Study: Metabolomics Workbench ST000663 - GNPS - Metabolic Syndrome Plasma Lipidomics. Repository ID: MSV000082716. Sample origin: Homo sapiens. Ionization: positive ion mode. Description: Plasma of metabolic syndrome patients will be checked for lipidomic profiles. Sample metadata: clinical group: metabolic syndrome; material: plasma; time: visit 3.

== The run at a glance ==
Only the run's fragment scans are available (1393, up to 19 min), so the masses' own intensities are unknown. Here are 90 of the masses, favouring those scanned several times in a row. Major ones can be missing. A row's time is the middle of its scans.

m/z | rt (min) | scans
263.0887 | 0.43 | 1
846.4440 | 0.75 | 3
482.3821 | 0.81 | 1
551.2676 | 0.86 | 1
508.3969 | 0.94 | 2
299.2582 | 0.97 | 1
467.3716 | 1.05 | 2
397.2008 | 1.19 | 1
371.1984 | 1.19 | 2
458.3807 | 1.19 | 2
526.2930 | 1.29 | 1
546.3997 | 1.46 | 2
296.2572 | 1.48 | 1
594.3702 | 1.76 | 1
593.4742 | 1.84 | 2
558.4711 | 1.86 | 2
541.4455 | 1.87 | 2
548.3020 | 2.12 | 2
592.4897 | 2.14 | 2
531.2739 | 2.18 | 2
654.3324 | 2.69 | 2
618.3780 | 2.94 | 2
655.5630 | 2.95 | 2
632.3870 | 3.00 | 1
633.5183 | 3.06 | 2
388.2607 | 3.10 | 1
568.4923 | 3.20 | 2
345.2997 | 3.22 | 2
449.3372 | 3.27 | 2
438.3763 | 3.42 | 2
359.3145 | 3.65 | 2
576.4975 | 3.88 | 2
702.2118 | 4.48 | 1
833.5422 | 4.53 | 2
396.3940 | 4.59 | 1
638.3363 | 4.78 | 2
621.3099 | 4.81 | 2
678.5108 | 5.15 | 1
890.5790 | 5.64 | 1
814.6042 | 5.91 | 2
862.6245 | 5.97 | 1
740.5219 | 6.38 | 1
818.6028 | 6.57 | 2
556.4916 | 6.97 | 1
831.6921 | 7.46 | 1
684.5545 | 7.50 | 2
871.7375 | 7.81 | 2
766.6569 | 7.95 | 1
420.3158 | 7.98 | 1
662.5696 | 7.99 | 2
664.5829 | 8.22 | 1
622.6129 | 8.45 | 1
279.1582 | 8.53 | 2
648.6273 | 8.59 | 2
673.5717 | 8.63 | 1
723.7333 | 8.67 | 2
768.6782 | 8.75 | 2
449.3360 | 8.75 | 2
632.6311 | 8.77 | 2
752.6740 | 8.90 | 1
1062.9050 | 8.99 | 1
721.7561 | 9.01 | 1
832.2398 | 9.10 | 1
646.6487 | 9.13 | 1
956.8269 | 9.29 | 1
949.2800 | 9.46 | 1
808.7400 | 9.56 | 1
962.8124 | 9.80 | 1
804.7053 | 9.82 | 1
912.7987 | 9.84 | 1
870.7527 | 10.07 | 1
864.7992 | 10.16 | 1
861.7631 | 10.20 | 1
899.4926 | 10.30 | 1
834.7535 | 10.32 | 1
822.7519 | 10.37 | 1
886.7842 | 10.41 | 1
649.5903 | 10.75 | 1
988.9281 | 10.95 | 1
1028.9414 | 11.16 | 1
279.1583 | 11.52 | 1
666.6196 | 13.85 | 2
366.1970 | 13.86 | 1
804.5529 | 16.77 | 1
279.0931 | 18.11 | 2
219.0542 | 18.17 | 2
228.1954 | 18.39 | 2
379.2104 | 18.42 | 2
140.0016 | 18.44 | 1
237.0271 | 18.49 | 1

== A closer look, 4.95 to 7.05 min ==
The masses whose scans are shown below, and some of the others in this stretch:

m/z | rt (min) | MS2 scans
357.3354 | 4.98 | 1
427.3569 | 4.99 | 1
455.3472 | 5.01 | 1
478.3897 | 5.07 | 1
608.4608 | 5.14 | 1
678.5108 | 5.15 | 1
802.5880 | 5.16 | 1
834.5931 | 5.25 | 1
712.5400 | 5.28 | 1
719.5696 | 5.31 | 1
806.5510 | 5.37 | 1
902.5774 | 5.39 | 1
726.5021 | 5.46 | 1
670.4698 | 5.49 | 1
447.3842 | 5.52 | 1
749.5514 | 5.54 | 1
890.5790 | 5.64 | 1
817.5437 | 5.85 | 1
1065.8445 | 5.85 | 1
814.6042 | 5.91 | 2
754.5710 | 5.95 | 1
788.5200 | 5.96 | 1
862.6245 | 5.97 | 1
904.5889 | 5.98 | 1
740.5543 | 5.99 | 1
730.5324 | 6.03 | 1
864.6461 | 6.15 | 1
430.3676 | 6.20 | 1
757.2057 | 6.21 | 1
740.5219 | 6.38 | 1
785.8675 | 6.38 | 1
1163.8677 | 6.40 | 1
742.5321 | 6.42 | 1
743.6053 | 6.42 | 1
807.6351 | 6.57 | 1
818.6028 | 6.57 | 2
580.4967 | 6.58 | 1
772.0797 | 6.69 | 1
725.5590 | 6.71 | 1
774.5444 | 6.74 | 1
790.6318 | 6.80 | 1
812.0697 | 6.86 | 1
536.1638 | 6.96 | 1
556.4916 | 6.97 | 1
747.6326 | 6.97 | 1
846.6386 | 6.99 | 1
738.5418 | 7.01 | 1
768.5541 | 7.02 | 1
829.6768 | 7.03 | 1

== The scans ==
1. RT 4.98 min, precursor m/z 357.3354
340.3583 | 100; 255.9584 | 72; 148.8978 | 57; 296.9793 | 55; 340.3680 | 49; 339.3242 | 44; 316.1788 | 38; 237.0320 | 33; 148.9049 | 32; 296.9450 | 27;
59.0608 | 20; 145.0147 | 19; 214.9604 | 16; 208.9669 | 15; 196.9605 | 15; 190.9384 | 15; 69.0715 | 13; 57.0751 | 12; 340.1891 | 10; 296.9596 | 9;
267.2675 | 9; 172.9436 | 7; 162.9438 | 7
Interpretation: Precursor loses H2O to 339.3242. Small ions: 59.0608 C2H7N2+. No confident formula. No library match.

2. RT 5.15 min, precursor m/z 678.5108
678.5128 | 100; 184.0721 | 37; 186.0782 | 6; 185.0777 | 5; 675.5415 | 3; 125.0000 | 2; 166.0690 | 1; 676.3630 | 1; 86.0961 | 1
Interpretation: Likely the lipid PC 28:0 (C36H72NO8P, [M+H]+). This scan alone may not settle the call.
Peak assignments: 678.5128 C36H73NO8P+ precursor | 184.0721 C5H15NO4P+ | 125.0000 C2H6O4P+

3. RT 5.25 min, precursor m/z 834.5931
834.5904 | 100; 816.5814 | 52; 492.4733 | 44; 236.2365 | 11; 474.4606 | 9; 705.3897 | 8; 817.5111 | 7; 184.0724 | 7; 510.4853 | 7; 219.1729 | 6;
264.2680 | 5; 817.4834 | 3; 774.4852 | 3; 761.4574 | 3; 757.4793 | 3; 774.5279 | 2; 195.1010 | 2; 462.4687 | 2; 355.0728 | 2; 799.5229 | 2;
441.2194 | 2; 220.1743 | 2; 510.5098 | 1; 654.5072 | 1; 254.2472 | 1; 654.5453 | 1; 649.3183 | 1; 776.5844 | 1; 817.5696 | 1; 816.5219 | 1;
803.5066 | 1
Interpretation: C44H84NO13+; most likely C44H83NO13 as [M+H]+. No structure assigned.
Peak assignments: 834.5904 C44H84NO13+ precursor | 816.5814 C44H82NO12+ (H2O lost) | 510.4853 C32H64NO3+ | 264.2680 C18H34N+ | 236.2365 C16H30N+ | 219.1729 C15H23O+ | 195.1010 C11H15O3+

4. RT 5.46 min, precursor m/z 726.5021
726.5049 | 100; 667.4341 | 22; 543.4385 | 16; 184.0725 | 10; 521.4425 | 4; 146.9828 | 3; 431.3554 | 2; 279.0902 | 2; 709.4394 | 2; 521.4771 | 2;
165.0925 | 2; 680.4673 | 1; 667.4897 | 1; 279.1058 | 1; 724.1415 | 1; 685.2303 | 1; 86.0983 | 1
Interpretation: Lipid PC 30:1 (C38H74NO8P, [M+Na]+); chains and positions are not fixed.
Peak assignments: 726.5049 C38H74NNaO8P+ precursor | 680.4673 C36H68NNaO7P+ (C2H6O lost) | 667.4341 C35H65NaO8P+ (C3H9N lost) | 431.3554 C28H47O3+ | 146.9828 C2H5NaO4P+

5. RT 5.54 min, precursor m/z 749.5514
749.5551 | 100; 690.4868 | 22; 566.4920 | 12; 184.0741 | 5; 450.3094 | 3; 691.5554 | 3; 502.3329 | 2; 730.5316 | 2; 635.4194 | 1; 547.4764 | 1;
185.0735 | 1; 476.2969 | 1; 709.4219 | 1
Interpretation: C41H79N2NaO6P+; most likely C41H79N2O6P as [M+Na]+. No structure assigned. Likely class: Sphingolipids.
Peak assignments: 749.5551 C41H79N2NaO6P+ precursor | 690.4868 C38H70NNaO6P+ (C3H9N lost) | 635.4194 C33H61N2NaO6P+ (C8H18 lost) | 502.3329 C26H49NO6P+ | 450.3094 C24H46NNaO3P+

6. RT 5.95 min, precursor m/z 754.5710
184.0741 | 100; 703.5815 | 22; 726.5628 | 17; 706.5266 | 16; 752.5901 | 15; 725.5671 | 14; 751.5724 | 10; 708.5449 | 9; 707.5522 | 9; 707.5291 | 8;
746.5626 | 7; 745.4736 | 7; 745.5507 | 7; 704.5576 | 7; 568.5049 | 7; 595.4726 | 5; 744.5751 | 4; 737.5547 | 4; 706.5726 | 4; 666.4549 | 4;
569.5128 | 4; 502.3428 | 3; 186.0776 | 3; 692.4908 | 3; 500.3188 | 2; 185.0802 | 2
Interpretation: Ion formula probably C43H81NO7P+.
Peak assignments: 725.5671 C42H80NO6P+• | 706.5266 C42H75O6P+• | 704.5576 C39H79NO7P+ (C4H2 lost) | 184.0741 C5H15NO4P+

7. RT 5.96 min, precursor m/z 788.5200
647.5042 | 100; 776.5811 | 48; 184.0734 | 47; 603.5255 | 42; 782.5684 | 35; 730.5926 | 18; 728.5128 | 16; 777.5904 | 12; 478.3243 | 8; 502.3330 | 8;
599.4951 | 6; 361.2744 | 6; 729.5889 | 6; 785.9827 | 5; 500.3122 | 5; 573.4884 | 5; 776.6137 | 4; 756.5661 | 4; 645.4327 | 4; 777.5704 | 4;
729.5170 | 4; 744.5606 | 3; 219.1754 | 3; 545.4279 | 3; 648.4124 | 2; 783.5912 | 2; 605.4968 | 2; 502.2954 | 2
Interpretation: The ion is C45H75NO8P+. Likely class: Glycerophospholipids.
Peak assignments: 647.5042 C43H67O4+ (C2H8NO4P lost) | 573.4884 C37H65O4+ | 502.3330 C26H49NO6P+ | 500.3122 C26H47NO6P+ | 361.2744 C23H37O3+ | 184.0734 C5H15NO4P+

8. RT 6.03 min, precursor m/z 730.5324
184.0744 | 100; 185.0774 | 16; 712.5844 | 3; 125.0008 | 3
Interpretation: Level 3: PC 32:2 | C40H76NO8P | [M+H]+.

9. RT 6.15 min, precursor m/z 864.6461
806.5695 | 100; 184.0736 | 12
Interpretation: Ion formula probably C50H91NO8P+.
Peak assignments: 806.5695 C46H81NO8P+ (C4H10 lost) | 184.0736 C5H15NO4P+

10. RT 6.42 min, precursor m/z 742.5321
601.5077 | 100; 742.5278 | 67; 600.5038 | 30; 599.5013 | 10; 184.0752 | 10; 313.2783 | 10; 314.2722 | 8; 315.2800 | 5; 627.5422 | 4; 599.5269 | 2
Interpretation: Level 4: C41H77NO8P+.
Peak assignments: 599.5013 C39H67O4+ | 313.2783 C22H35N+• | 184.0752 C12H10NO+

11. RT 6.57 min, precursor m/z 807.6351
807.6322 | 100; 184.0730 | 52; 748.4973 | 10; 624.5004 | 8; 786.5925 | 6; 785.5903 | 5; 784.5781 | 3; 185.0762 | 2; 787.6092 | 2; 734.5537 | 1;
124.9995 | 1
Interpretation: A weak lead: SM 42:5;O2, C47H87N2O6P, [M+H]+.
Peak assignments: 807.6322 C47H88N2O6P+ precursor | 624.5004 C36H69N2O4P+• | 184.0730 C5H15NO4P+

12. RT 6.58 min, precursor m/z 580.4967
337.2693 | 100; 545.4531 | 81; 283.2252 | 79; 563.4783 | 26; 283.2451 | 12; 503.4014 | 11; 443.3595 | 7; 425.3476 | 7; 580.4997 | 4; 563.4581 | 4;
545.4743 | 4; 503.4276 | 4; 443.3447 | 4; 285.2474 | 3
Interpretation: The ion is C35H66NO5+. Likely class: Glycerolipids.
Peak assignments: 580.4997 C35H66NO5+ precursor | 545.4531 C35H61O4+ (H2O + NH3 lost) | 283.2252 C17H31O3+

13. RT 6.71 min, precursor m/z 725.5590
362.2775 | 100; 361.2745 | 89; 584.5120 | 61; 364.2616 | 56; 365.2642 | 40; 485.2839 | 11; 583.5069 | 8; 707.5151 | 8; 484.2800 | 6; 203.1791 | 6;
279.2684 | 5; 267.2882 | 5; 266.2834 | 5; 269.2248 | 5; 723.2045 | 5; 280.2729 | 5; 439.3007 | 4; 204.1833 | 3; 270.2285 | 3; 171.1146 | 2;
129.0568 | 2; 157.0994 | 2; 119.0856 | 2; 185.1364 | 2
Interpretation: Candidate ion formulas, none certain: C41H78N2O6P+, score 0.26. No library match.

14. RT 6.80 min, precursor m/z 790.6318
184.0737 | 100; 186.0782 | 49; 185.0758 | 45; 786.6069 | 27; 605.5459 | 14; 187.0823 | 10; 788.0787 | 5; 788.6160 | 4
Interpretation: PC 36:0, C44H88NO8P, [M+H]+; phosphatidylcholine by its class-specific fragments. Sum composition; the individual chains are not resolved.
Peak assignments: 184.0737 C5H15NO4P+

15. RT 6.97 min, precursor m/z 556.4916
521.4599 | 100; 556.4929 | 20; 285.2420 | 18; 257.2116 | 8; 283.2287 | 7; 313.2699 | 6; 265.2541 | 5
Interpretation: C33H66NO5+; most likely C33H62O5 as [M+NH4]+. No structure assigned.
Peak assignments: 556.4929 C33H66NO5+ precursor | 521.4599 C33H61O4+ (H2O + NH3 lost) | 285.2420 C17H33O3+ | 283.2287 C17H31O3+ | 265.2541 C18H33O+ | 257.2116 C15H29O3+

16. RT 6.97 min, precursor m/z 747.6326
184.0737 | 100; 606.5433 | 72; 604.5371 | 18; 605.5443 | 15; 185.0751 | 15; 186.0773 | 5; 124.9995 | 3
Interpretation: Level 3: SM 37:0;O2 | C42H87N2O6P | [M+H]+.
Peak assignments: 184.0737 C5H15NO4P+

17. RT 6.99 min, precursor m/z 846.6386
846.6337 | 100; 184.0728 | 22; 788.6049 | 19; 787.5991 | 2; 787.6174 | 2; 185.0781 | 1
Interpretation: Lipid: PC O-42:7 (C50H88NO7P, [M+H]+).
Peak assignments: 846.6337 C50H89NO7P+ precursor | 788.6049 C48H85O6P+• | 787.5991 C48H84O6P+ (C2H5NO lost) | 184.0728 C5H15NO4P+

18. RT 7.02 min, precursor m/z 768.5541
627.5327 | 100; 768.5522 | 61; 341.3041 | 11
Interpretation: The ion is C43H79NO8P+. Likely class: Glycerophospholipids.
Peak assignments: 768.5522 C43H79NO8P+ precursor | 627.5327 C41H71O4+ (C2H8NO4P lost) | 341.3041 C21H41O3+

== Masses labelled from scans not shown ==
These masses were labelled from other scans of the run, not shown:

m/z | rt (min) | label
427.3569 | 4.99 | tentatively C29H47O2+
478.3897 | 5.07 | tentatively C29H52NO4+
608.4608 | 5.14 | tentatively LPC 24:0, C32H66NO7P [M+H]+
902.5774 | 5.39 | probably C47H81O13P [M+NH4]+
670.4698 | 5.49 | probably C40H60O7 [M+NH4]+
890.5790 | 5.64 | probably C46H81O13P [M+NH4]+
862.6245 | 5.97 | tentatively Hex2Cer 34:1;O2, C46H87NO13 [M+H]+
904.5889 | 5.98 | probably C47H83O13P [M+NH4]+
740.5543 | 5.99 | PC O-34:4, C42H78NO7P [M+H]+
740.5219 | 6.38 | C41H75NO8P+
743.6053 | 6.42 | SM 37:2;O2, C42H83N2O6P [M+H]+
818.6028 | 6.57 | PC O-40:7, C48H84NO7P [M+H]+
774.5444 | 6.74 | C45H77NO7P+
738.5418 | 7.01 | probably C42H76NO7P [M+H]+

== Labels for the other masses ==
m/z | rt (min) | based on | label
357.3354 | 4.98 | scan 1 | unassigned
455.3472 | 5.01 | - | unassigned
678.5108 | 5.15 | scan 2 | likely PC 28:0, C36H72NO8P [M+H]+
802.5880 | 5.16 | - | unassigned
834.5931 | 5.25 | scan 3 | probably C44H83NO13 [M+H]+
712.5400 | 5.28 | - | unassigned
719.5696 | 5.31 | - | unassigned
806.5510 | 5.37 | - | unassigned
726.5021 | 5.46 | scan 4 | PC 30:1, C38H74NO8P [M+Na]+
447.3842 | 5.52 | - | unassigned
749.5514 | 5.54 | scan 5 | probably C41H79N2O6P [M+Na]+
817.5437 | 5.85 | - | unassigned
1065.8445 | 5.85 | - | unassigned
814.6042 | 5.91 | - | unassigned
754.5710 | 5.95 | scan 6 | tentatively C43H81NO7P+
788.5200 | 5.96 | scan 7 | C45H75NO8P+
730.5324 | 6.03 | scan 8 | PC 32:2, C40H76NO8P [M+H]+
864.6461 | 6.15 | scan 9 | tentatively C50H91NO8P+
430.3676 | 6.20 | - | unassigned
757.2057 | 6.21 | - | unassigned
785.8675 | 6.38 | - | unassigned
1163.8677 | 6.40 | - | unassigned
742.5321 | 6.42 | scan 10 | C41H77NO8P+
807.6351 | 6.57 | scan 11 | tentatively SM 42:5;O2, C47H87N2O6P [M+H]+
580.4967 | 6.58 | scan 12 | C35H66NO5+
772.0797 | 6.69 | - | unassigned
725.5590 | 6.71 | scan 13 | unassigned
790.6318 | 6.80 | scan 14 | PC 36:0, C44H88NO8P [M+H]+
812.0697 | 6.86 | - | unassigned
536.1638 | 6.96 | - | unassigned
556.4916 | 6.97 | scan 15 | probably C33H62O5 [M+NH4]+
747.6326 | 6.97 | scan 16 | SM 37:0;O2, C42H87N2O6P [M+H]+
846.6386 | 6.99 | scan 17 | PC O-42:7, C50H88NO7P [M+H]+
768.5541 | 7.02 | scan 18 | C43H79NO8P+
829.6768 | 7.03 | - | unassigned